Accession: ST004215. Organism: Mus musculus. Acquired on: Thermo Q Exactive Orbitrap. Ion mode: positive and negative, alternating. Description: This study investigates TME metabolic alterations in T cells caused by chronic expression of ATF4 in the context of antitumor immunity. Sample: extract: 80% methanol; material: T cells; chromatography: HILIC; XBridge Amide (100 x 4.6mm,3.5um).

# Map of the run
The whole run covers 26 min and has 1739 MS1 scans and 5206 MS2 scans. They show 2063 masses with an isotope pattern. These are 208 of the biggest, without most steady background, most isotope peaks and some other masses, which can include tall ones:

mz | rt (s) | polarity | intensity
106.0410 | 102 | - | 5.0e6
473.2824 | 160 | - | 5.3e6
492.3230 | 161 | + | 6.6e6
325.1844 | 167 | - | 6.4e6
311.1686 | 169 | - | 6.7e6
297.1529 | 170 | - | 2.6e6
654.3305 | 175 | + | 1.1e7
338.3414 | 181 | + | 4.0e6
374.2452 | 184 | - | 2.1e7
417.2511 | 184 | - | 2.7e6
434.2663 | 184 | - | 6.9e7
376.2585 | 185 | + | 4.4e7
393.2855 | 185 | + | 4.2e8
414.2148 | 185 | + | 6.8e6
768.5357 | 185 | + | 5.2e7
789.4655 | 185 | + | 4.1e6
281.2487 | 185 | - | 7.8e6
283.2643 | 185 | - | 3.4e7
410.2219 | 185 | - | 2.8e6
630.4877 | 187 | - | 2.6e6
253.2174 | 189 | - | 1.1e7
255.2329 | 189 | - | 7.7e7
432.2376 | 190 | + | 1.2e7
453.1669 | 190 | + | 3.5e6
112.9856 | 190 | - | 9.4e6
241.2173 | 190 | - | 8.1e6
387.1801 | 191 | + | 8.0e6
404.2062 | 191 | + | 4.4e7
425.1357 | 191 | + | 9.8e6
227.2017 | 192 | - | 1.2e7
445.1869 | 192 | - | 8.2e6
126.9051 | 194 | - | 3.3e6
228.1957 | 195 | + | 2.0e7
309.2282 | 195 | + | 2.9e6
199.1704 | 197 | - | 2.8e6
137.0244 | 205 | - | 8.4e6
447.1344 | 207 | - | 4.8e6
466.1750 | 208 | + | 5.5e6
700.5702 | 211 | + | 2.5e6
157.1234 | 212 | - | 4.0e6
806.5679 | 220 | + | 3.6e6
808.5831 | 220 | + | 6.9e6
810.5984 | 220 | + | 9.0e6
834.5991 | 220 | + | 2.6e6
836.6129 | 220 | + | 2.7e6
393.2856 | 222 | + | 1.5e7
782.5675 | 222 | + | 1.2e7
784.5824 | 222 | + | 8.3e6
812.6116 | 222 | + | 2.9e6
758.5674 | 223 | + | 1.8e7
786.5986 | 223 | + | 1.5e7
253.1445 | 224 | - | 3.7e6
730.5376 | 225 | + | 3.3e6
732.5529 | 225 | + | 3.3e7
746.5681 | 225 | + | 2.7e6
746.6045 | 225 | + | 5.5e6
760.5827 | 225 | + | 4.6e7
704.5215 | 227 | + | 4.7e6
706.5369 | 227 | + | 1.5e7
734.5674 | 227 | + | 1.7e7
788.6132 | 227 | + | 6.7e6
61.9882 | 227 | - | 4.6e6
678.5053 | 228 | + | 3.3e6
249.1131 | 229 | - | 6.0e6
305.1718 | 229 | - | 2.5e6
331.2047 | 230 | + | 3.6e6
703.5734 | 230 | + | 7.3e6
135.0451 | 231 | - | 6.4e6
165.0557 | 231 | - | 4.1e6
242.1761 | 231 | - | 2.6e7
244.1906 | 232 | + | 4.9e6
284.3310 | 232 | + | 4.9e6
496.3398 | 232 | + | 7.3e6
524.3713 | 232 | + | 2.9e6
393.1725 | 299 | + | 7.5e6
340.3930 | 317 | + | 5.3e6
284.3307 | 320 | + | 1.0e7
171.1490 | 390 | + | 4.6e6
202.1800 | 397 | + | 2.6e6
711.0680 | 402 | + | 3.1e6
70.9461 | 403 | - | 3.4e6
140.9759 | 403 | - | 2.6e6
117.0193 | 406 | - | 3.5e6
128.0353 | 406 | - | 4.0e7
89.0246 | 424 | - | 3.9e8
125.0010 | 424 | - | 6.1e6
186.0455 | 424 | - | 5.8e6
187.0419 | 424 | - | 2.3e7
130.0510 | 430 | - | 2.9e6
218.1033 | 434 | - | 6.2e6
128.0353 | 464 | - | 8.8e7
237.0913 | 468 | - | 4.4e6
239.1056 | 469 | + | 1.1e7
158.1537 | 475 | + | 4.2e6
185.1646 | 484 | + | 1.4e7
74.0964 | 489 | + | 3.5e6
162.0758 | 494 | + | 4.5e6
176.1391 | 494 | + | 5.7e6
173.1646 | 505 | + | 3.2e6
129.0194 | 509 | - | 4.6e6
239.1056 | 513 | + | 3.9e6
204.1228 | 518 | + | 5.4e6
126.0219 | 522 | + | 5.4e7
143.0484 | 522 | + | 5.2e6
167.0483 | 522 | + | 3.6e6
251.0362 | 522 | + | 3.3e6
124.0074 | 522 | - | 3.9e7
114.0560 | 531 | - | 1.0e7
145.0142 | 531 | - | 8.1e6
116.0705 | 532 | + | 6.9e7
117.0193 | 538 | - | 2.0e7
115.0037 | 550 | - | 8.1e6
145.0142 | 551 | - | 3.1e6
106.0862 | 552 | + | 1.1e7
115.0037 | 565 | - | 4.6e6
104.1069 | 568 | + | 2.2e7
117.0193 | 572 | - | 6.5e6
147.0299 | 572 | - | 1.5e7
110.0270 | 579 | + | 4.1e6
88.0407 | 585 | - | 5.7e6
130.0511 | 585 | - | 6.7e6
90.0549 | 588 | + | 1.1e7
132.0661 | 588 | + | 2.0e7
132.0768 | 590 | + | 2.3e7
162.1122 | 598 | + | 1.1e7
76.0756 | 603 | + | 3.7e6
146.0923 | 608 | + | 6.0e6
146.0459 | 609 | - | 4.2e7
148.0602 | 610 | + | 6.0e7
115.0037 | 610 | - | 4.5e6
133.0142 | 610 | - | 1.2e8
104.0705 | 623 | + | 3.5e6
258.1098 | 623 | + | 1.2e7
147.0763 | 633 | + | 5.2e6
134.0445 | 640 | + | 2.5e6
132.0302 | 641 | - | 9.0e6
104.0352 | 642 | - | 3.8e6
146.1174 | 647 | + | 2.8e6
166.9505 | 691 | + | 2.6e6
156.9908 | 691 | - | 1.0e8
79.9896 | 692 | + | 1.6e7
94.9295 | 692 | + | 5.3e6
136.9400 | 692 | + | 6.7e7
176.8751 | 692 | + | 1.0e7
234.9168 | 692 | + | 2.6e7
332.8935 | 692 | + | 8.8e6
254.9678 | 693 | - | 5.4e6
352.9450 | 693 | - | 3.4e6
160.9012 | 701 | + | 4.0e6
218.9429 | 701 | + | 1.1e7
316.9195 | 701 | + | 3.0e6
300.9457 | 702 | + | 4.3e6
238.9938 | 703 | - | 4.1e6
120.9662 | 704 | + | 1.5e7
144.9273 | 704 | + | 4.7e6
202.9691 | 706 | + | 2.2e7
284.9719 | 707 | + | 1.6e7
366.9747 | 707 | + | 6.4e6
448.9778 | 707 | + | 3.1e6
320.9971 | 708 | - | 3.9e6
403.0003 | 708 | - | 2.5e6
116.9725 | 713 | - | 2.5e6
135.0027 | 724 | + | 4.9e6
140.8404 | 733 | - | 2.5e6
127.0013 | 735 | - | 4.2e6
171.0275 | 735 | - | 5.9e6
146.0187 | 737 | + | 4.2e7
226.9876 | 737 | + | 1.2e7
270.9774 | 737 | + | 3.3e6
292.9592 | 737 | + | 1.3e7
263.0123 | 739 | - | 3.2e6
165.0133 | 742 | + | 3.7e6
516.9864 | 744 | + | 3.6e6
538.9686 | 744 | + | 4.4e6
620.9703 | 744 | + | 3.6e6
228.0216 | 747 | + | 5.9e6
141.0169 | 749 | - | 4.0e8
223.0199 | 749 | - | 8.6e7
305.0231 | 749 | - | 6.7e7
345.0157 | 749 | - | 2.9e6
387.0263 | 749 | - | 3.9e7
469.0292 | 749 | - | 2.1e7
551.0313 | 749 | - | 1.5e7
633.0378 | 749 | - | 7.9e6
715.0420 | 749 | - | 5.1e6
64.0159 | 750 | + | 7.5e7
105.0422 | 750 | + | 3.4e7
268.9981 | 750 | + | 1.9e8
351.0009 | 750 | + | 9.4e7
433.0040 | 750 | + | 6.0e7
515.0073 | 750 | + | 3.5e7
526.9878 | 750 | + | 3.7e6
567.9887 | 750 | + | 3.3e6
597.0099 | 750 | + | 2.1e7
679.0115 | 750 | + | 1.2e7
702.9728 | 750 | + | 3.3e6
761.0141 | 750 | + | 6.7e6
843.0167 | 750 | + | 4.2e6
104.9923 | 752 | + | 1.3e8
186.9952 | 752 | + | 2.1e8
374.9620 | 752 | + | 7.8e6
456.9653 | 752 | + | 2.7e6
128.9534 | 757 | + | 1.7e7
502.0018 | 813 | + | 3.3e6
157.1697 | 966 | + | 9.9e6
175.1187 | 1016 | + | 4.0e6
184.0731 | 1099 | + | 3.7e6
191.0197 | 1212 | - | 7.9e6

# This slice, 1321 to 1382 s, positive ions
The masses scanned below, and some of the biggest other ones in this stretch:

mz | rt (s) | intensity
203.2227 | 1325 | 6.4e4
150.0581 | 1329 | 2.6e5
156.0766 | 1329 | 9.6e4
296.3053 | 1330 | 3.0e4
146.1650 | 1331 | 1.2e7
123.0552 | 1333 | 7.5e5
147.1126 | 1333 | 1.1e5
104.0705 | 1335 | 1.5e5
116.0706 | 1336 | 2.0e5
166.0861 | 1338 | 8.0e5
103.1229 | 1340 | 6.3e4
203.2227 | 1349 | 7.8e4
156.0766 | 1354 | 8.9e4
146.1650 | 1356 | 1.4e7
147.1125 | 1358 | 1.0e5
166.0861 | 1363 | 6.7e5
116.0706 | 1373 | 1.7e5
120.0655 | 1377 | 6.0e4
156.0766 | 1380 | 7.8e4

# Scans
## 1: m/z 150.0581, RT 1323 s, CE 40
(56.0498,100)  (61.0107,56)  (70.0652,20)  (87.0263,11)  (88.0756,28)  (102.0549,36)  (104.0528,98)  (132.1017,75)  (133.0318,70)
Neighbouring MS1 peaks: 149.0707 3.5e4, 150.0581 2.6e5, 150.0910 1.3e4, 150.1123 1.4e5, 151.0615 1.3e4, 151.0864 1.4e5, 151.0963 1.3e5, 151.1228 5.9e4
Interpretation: Putatively Methionine (C5H11NO2S, [M+H]+): C(=O)(O)C(N)CCSC A positional isomer or stereoisomer could give the same spectrum. (Organic acids and derivatives > Carboxylic acids and derivatives).
Peak assignments:
  m/z 56.0498 C3H6N+ (loss of C2H6O2S)
  m/z 61.0107 C2H5S+ (loss of C3H7NO2)
  m/z 70.0652 C4H8N+ (loss of CH4O2S)
  m/z 87.0263 C4H7S+ (loss of CH5NO2)
  m/z 102.0549 C4H8NO2+ (loss of CH4S)
  m/z 104.0528 C4H10NS+ (loss of CH2O2)
  m/z 133.0318 C5H9O2S+ (loss of NH3)

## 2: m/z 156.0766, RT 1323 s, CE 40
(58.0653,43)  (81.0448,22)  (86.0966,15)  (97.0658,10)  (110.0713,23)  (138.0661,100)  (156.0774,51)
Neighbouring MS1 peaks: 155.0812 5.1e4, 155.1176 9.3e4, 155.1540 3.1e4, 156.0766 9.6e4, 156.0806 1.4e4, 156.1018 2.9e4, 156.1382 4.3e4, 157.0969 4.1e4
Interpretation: Likely formula C6H9N3O2 ([M+H]+, ion C6H10N3O2+). (p = 0.92).
Peak assignments:
  m/z 58.0653 C3H8N+ (loss of C3H2N2O2)
  m/z 81.0448 C4H5N2+ (loss of C2H5NO2)
  m/z 110.0713 C5H8N3+ (loss of CH2O2)
  m/z 138.0661 C6H8N3O+ (loss of H2O)
  m/z 156.0774 C6H10N3O2+ precursor

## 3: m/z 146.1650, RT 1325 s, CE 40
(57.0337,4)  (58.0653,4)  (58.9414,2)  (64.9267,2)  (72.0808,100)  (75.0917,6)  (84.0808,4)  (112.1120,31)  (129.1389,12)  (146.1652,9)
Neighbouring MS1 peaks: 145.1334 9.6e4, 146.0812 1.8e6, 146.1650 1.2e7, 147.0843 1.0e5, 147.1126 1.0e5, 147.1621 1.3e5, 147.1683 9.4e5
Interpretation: [M+H]+ of spermidine (C7H19N3); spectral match. NCCCCNCCCN. Compound class: Organonitrogen compounds.
Peak assignments:
  m/z 58.0653 C3H8N+ (loss of C4H12N2)
  m/z 72.0808 C4H10N+ from *CCCCN
  m/z 75.0917 C3H11N2+ (loss of C4H9N)
  m/z 129.1389 C7H17N2+ (loss of NH3)
  m/z 146.1652 C7H20N3+ precursor

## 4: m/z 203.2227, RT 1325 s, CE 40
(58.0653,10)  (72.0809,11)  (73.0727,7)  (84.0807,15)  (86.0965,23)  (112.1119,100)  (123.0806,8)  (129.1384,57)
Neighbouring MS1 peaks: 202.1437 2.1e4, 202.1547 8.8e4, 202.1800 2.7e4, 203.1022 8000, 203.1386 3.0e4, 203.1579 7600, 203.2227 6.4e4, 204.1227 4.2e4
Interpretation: [M+H]+ of Spermine (C10H26N4); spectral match. C(CCNCCCN)CNCCCN. Class: Organic nitrogen compounds / Organonitrogen compounds.
Peak assignments:
  m/z 58.0653 C3H8N+ (loss of C7H19N3)
  m/z 72.0809 C4H10N+ (loss of C6H17N3)
  m/z 84.0807 C5H10N+
  m/z 129.1384 C7H17N2+ from *CCCCNCCCN

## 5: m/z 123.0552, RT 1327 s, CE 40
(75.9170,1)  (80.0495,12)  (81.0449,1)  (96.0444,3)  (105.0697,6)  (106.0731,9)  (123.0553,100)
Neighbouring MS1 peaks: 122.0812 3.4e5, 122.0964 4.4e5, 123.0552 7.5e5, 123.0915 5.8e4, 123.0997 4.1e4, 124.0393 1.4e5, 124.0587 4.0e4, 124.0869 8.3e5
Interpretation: Nicotinamide, NC(=O)c1cccnc1; C6H6N2O, [M+H]+. No standard was run. (p = 0.91). Likely class: Pyridines and derivatives.
Candidates for C6H6N2O [M+H]+, with the chance of each:
  91% Nicotinamide, NC(=O)c1cccnc1
  9% not listed
Peak assignments:
  m/z 80.0495 C5H6N+ (loss of HNCO)
  m/z 81.0449 C4H5N2+ (loss of C2H2O)
  m/z 96.0444 C5H6NO+ (loss of HCN)
  m/z 123.0553 C6H7N2O+ precursor

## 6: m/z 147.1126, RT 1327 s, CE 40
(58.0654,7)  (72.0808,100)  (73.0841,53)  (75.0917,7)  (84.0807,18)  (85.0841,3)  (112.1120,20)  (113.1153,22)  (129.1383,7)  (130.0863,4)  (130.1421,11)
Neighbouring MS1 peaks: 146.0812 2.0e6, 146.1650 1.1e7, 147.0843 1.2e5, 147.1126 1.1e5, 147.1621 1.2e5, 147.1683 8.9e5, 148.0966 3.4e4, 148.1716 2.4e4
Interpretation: The ion is C6H15N2O2+. (p = 1.00).
Peak assignments:
  m/z 58.0654 C3H8N+ (loss of C3H7NO2)
  m/z 72.0808 C4H10N+ (loss of C2H5NO2)
  m/z 75.0917 C3H11N2+ (loss of C3H4O2)
  m/z 84.0807 C5H10N+ (loss of CH5NO2)
  m/z 130.0863 C6H12NO2+ (loss of NH3)

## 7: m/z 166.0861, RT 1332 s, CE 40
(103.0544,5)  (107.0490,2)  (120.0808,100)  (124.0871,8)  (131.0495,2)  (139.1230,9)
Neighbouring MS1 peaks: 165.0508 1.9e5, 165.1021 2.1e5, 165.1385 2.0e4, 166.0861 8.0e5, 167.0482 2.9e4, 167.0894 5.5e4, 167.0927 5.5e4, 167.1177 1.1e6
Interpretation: Phenylalanine, NC(Cc1ccccc1)C(=O)O; C9H11NO2, [M+H]+. No standard was run. (p = 0.93). Likely class: Carboxylic acids and derivatives.
Candidates for C9H11NO2 [M+H]+, with the chance of each:
  93% Phenylalanine, NC(Cc1ccccc1)C(=O)O
  7% not listed
Peak assignments:
  m/z 103.0544 C8H7+ (loss of CH5NO2)
  m/z 120.0808 C8H10N+ phenylalanine immonium

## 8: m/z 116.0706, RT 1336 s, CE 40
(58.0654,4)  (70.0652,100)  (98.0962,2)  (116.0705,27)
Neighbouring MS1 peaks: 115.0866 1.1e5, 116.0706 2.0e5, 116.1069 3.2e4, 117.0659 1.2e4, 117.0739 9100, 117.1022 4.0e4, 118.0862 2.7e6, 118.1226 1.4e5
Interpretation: Proline, O=C(O)C1CCCN1; C5H9NO2, [M+H]+. No standard was run. (p = 0.91). Likely class: Carboxylic acids and derivatives.
Candidates for C5H9NO2 [M+H]+, with the chance of each:
  91% Proline, O=C(O)C1CCCN1
  9% not listed
Peak assignments:
  m/z 58.0654 C3H8N+ (loss of C2H2O2)
  m/z 70.0652 C4H8N+ pyrrolinium (proline/pyrrolidine immonium)
  m/z 116.0705 C5H10NO2+ precursor

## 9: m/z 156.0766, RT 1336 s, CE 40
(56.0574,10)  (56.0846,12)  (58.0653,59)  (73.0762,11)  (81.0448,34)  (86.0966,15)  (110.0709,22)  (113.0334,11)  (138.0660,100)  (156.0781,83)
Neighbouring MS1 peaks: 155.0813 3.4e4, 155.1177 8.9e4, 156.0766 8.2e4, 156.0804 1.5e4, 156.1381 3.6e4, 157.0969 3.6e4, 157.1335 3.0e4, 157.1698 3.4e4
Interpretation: Likely formula C6H9N3O2 ([M+H]+, ion C6H10N3O2+). (p = 0.91).
Peak assignments:
  m/z 58.0653 C3H8N+ (loss of C3H2N2O2)
  m/z 73.0762 C3H9N2+ (loss of C3HNO2)
  m/z 81.0448 C4H5N2+ (loss of C2H5NO2)
  m/z 110.0709 C5H8N3+ (loss of CH2O2)
  m/z 138.0660 C6H8N3O+ (loss of H2O)
  m/z 156.0781 C6H10N3O2+ precursor

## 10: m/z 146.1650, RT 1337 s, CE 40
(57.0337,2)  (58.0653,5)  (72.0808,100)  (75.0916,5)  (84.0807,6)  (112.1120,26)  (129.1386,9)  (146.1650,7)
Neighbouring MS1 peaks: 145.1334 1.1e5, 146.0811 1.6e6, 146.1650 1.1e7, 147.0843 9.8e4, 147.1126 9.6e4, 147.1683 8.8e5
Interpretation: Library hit: spermidine; C7H19N3; [M+H]+; NCCCCNCCCN. Belongs to Organonitrogen compounds.
Peak assignments:
  m/z 58.0653 C3H8N+ (loss of C4H12N2)
  m/z 72.0808 C4H10N+ from *CCCCN
  m/z 75.0916 C3H11N2+ (loss of C4H9N)
  m/z 129.1386 C7H17N2+ (loss of NH3)
  m/z 146.1650 C7H20N3+ precursor

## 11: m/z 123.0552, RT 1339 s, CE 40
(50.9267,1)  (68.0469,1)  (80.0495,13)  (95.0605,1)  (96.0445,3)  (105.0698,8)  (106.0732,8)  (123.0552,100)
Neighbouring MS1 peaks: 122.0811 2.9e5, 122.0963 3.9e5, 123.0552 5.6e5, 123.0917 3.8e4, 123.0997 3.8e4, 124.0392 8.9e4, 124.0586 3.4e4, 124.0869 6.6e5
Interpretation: Nicotinamide, NC(=O)c1cccnc1; C6H6N2O, [M+H]+. No standard was run. (p = 0.91). Likely class: Pyridines and derivatives.
Candidates for C6H6N2O [M+H]+, with the chance of each:
  91% Nicotinamide, NC(=O)c1cccnc1
  9% not listed
Peak assignments:
  m/z 80.0495 C5H6N+ (loss of HNCO)
  m/z 95.0605 C5H7N2+ (loss of CO)
  m/z 96.0445 C5H6NO+ (loss of HCN)
  m/z 123.0552 C6H7N2O+ precursor

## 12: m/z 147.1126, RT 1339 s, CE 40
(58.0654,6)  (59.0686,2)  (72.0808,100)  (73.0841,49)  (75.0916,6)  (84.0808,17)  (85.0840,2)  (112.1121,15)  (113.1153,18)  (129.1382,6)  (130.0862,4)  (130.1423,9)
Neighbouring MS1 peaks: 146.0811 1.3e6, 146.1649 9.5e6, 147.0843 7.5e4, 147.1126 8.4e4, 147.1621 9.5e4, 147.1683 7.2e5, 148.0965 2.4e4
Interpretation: The ion is C6H15N2O2+. (p = 1.00).
Peak assignments:
  m/z 58.0654 C3H8N+ (loss of C3H7NO2)
  m/z 72.0808 C4H10N+ (loss of C2H5NO2)
  m/z 84.0808 C5H10N+ (loss of CH5NO2)

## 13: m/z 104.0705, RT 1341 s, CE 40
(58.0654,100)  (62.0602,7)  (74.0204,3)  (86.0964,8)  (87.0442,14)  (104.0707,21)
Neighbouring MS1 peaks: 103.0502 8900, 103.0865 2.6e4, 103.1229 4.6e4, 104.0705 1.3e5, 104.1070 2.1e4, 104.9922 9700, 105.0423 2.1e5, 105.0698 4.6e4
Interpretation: Likely formula C4H9NO2 ([M+H]+, ion C4H10NO2+). (p = 0.83). Likely class: Carboxylic acids and derivatives.
Candidates for C4H9NO2 [M+H]+, with the chance of each:
  11% Dimethylglycine, CN(C)CC(=O)O
  3% N-Ethylglycine, CCNCC(=O)O
  3% 2-aminobutyric acid, CCC(N)C(=O)O
  83% not listed
Peak assignments:
  m/z 58.0654 C3H8N+ (loss of CH2O2)
  m/z 62.0602 C2H8NO+ (loss of C2H2O)
  m/z 87.0442 C4H7O2+ (loss of NH3)
  m/z 104.0707 C4H10NO2+ precursor

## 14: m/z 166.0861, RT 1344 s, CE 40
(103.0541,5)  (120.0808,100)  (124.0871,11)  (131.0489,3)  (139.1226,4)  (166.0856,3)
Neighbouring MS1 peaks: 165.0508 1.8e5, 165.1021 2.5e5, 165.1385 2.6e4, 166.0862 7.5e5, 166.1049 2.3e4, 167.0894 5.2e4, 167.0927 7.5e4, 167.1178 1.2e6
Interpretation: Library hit: Phenylalanine; C9H11NO2; [M+H]+; NC(Cc1ccccc1)C(=O)O. Class: Organic acids and derivatives / Carboxylic acids and derivatives.
Peak assignments:
  m/z 103.0541 C8H7+ (loss of CH5NO2)
  m/z 120.0808 C8H10N+ (loss of CH2O2)
  m/z 131.0489 C9H7O+ (loss of H2O + NH3)
  m/z 166.0856 C9H12NO2+ precursor

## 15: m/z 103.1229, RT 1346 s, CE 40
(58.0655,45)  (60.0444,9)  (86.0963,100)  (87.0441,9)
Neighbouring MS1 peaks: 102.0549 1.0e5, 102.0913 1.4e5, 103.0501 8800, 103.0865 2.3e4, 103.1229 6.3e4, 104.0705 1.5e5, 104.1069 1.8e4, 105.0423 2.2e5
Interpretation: Likely formula C5H14N2 ([M+H]+, ion C5H15N2+). (p = 0.98). Likely class: Organonitrogen compounds.
Candidates for C5H14N2 [M+H]+, with the chance of each:
  34% Dimethylaminopropylamine, CN(C)CCCN
  4% N'-ethylpropane-1,3-diamine, CCNCCCN
  3% Cadaverine, NCCCCCN
  59% not listed
Peak assignments:
  m/z 58.0655 C3H8N+ (loss of C2H7N)
  m/z 86.0963 C5H12N+ (loss of NH3)

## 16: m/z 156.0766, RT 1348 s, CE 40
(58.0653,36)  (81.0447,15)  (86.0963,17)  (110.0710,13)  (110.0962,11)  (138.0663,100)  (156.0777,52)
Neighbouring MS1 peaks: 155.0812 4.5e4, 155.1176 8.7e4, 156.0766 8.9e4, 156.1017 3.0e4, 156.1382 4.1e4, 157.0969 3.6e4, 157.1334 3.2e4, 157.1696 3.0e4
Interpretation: Likely formula C6H9N3O2 ([M+H]+, ion C6H10N3O2+). (p = 0.92).
Peak assignments:
  m/z 58.0653 C3H8N+ (loss of C3H2N2O2)
  m/z 81.0447 C4H5N2+ (loss of C2H5NO2)
  m/z 110.0710 C5H8N3+ (loss of CH2O2)
  m/z 138.0663 C6H8N3O+ (loss of H2O)
  m/z 156.0777 C6H10N3O2+ precursor

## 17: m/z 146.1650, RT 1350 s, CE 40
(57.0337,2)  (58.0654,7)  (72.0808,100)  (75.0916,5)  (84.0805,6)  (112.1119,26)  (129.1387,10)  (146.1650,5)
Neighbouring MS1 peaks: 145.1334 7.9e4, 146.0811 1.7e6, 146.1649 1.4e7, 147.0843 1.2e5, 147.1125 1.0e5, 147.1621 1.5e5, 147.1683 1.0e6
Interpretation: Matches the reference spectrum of spermidine. Formula C7H19N3, ion [M+H]+, structure NCCCCNCCCN. (Organic nitrogen compounds > Organonitrogen compounds).
Peak assignments:
  m/z 58.0654 C3H8N+ (loss of C4H12N2)
  m/z 72.0808 C4H10N+ from *CCCCN
  m/z 75.0916 C3H11N2+ (loss of C4H9N)
  m/z 129.1387 C7H17N2+ (loss of NH3)
  m/z 146.1650 C7H20N3+ precursor

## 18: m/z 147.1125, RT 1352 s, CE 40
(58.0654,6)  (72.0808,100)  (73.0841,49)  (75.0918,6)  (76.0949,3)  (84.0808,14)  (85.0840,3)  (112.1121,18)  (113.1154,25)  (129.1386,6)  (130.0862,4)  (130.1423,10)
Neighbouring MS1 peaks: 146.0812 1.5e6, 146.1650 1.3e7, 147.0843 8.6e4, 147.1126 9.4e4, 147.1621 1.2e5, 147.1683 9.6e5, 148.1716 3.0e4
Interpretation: The ion is C6H15N2O2+. (p = 1.00).
Peak assignments:
  m/z 58.0654 C3H8N+ (loss of C3H7NO2)
  m/z 72.0808 C4H10N+ (loss of C2H5NO2)
  m/z 75.0918 C3H11N2+ (loss of C3H4O2)
  m/z 84.0808 C5H10N+ (loss of CH5NO2)

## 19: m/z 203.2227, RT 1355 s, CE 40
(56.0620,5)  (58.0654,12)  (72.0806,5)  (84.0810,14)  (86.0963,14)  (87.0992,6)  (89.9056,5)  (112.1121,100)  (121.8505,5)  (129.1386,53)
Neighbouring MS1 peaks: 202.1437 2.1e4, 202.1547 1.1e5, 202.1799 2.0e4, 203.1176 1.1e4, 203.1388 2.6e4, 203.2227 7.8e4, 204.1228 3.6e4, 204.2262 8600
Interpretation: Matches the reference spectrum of Spermine. Formula C10H26N4, ion [M+H]+, structure NCCCNCCCCNCCCN. Belongs to Organonitrogen compounds.
Peak assignments:
  m/z 58.0654 C3H8N+ (loss of C7H19N3)
  m/z 72.0806 C4H10N+ (loss of C6H17N3)
  m/z 84.0810 C5H10N+
  m/z 129.1386 C7H17N2+ from *CCCCNCCCN

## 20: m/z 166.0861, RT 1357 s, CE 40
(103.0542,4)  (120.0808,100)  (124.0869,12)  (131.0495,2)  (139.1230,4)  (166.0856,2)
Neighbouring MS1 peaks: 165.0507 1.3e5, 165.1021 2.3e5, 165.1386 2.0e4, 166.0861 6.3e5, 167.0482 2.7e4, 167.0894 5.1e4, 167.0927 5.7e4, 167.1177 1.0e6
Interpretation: Phenylalanine, NC(Cc1ccccc1)C(=O)O; C9H11NO2, [M+H]+. No standard was run. (p = 0.93). Likely class: Carboxylic acids and derivatives.
Candidates for C9H11NO2 [M+H]+, with the chance of each:
  93% Phenylalanine, NC(Cc1ccccc1)C(=O)O
  7% not listed
Peak assignments:
  m/z 103.0542 C8H7+ (loss of CH5NO2)
  m/z 120.0808 C8H10N+ phenylalanine immonium
  m/z 166.0856 C9H12NO2+ precursor

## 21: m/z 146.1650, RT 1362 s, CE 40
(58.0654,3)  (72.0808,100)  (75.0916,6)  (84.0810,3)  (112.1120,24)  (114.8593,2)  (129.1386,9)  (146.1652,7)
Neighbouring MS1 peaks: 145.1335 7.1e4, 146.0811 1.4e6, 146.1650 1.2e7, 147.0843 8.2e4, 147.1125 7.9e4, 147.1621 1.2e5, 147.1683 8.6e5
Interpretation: C7H19N3, seen as [M+H]+. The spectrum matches spermidine, NCCCCNCCCN (MSI level 2). (Organonitrogen compounds).
Peak assignments:
  m/z 58.0654 C3H8N+ (loss of C4H12N2)
  m/z 72.0808 C4H10N+ from *CCCCN
  m/z 75.0916 C3H11N2+ (loss of C4H9N)
  m/z 129.1386 C7H17N2+ (loss of NH3)
  m/z 146.1652 C7H20N3+ precursor

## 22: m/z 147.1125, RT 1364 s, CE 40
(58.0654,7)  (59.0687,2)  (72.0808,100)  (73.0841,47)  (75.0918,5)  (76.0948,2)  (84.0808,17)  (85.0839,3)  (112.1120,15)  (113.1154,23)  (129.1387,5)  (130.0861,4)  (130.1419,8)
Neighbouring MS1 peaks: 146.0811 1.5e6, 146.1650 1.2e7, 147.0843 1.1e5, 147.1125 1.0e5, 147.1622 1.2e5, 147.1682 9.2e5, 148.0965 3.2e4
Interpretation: The ion is C6H15N2O2+. (p = 1.00).
Peak assignments:
  m/z 58.0654 C3H8N+ (loss of C3H7NO2)
  m/z 72.0808 C4H10N+ (loss of C2H5NO2)
  m/z 75.0918 C3H11N2+ (loss of C3H4O2)
  m/z 84.0808 C5H10N+ (loss of CH5NO2)
  m/z 130.0861 C6H12NO2+ (loss of NH3)

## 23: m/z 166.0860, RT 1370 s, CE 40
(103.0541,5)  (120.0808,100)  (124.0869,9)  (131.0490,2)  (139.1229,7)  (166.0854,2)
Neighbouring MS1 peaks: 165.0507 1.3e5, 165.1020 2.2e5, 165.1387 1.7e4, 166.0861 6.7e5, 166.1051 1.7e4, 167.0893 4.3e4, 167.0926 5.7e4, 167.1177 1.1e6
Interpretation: Level 2: Phenylalanine | C9H11NO2 | [M+H]+ | NC(Cc1ccccc1)C(=O)O Regioisomers cannot be ruled out by MS2. (Organic acids and derivatives > Carboxylic acids and derivatives).
Peak assignments:
  m/z 103.0541 C8H7+ (loss of CH5NO2)
  m/z 120.0808 C8H10N+ (loss of CH2O2)
  m/z 131.0490 C9H7O+ (loss of H2O + NH3)
  m/z 166.0854 C9H12NO2+ precursor

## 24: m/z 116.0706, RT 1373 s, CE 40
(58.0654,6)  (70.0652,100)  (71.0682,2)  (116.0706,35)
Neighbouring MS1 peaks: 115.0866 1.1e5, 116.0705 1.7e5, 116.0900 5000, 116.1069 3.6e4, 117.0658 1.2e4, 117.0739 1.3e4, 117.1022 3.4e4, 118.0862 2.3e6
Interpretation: Proline, O=C(O)C1CCCN1; C5H9NO2, [M+H]+. No standard was run. (p = 0.92). Likely class: Carboxylic acids and derivatives.
Candidates for C5H9NO2 [M+H]+, with the chance of each:
  92% Proline, O=C(O)C1CCCN1
  8% not listed
Peak assignments:
  m/z 58.0654 C3H8N+ (loss of C2H2O2)
  m/z 70.0652 C4H8N+ pyrrolinium (proline/pyrrolidine immonium)
  m/z 116.0706 C5H10NO2+ precursor

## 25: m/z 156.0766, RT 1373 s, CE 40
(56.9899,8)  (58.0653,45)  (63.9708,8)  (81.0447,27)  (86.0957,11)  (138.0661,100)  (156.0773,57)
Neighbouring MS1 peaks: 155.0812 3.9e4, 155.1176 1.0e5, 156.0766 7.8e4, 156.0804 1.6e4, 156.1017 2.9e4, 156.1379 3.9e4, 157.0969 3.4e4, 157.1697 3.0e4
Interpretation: Likely formula C6H9N3O2 ([M+H]+, ion C6H10N3O2+). (p = 0.91).
Peak assignments:
  m/z 58.0653 C3H8N+ (loss of C3H2N2O2)
  m/z 81.0447 C4H5N2+ (loss of C2H5NO2)
  m/z 138.0661 C6H8N3O+ (loss of H2O)
  m/z 156.0773 C6H10N3O2+ precursor

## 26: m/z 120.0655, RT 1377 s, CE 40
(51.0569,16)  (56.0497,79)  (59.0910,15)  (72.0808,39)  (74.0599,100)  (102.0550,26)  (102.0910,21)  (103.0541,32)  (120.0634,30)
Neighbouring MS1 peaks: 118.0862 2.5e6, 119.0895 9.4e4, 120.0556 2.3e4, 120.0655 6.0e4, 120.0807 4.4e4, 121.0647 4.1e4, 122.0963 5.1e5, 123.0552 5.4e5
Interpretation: Formula C4H9NO3, ion [M+H]+. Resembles threonine (C(C)(O)C(N)C(=O)O) but not peak for peak; possibly an isomer. Class: Carboxylic acids and derivatives.
Peak assignments:
  m/z 56.0497 C3H6N+ (loss of CH2O2 + H2O)
  m/z 74.0599 C3H8NO+ (loss of CH2O2)
  m/z 102.0550 C4H8NO2+ (loss of H2O)

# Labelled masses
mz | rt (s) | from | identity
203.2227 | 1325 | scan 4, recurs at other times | putatively Spermine, C10H26N4 [M+H]+ (perhaps background, or a peak's tail)
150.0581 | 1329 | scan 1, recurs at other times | putatively Methionine, C5H11NO2S [M+H]+ (perhaps background, or a peak's tail)
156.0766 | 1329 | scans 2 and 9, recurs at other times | probably C6H9N3O2 [M+H]+ (perhaps background, or a peak's tail)
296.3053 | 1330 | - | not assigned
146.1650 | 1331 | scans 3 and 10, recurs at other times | putatively spermidine, C7H19N3 [M+H]+ (perhaps background, or a peak's tail)
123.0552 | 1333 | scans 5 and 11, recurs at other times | Nicotinamide, C6H6N2O [M+H]+ (perhaps background, or a peak's tail)
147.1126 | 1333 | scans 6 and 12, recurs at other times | C6H15N2O2+ (perhaps background, or a peak's tail)
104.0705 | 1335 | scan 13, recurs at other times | probably C4H9NO2 [M+H]+ (perhaps background, or a peak's tail)
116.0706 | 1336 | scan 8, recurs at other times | Proline, C5H9NO2 [M+H]+ (perhaps background, or a peak's tail)
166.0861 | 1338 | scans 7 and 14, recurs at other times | Phenylalanine, C9H11NO2 [M+H]+ (perhaps background, or a peak's tail)
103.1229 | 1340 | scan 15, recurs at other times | probably C5H14N2 [M+H]+ (perhaps background, or a peak's tail)
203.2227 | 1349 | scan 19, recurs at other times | putatively Spermine, C10H26N4 [M+H]+ (perhaps background, or a peak's tail)
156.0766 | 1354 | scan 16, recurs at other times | probably C6H9N3O2 [M+H]+ (perhaps background, or a peak's tail)
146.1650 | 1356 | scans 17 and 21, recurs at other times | putatively spermidine, C7H19N3 [M+H]+ (perhaps background, or a peak's tail)
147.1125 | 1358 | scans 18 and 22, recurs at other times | C6H15N2O2+ (perhaps background, or a peak's tail)
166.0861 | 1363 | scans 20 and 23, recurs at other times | Phenylalanine, C9H11NO2 [M+H]+ (perhaps background, or a peak's tail)
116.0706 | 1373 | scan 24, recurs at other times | Proline, C5H9NO2 [M+H]+ (perhaps background, or a peak's tail)
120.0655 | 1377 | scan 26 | tentatively threonine or an isomer, C4H9NO3 [M+H]+
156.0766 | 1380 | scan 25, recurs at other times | probably C6H9N3O2 [M+H]+ (perhaps background, or a peak's tail)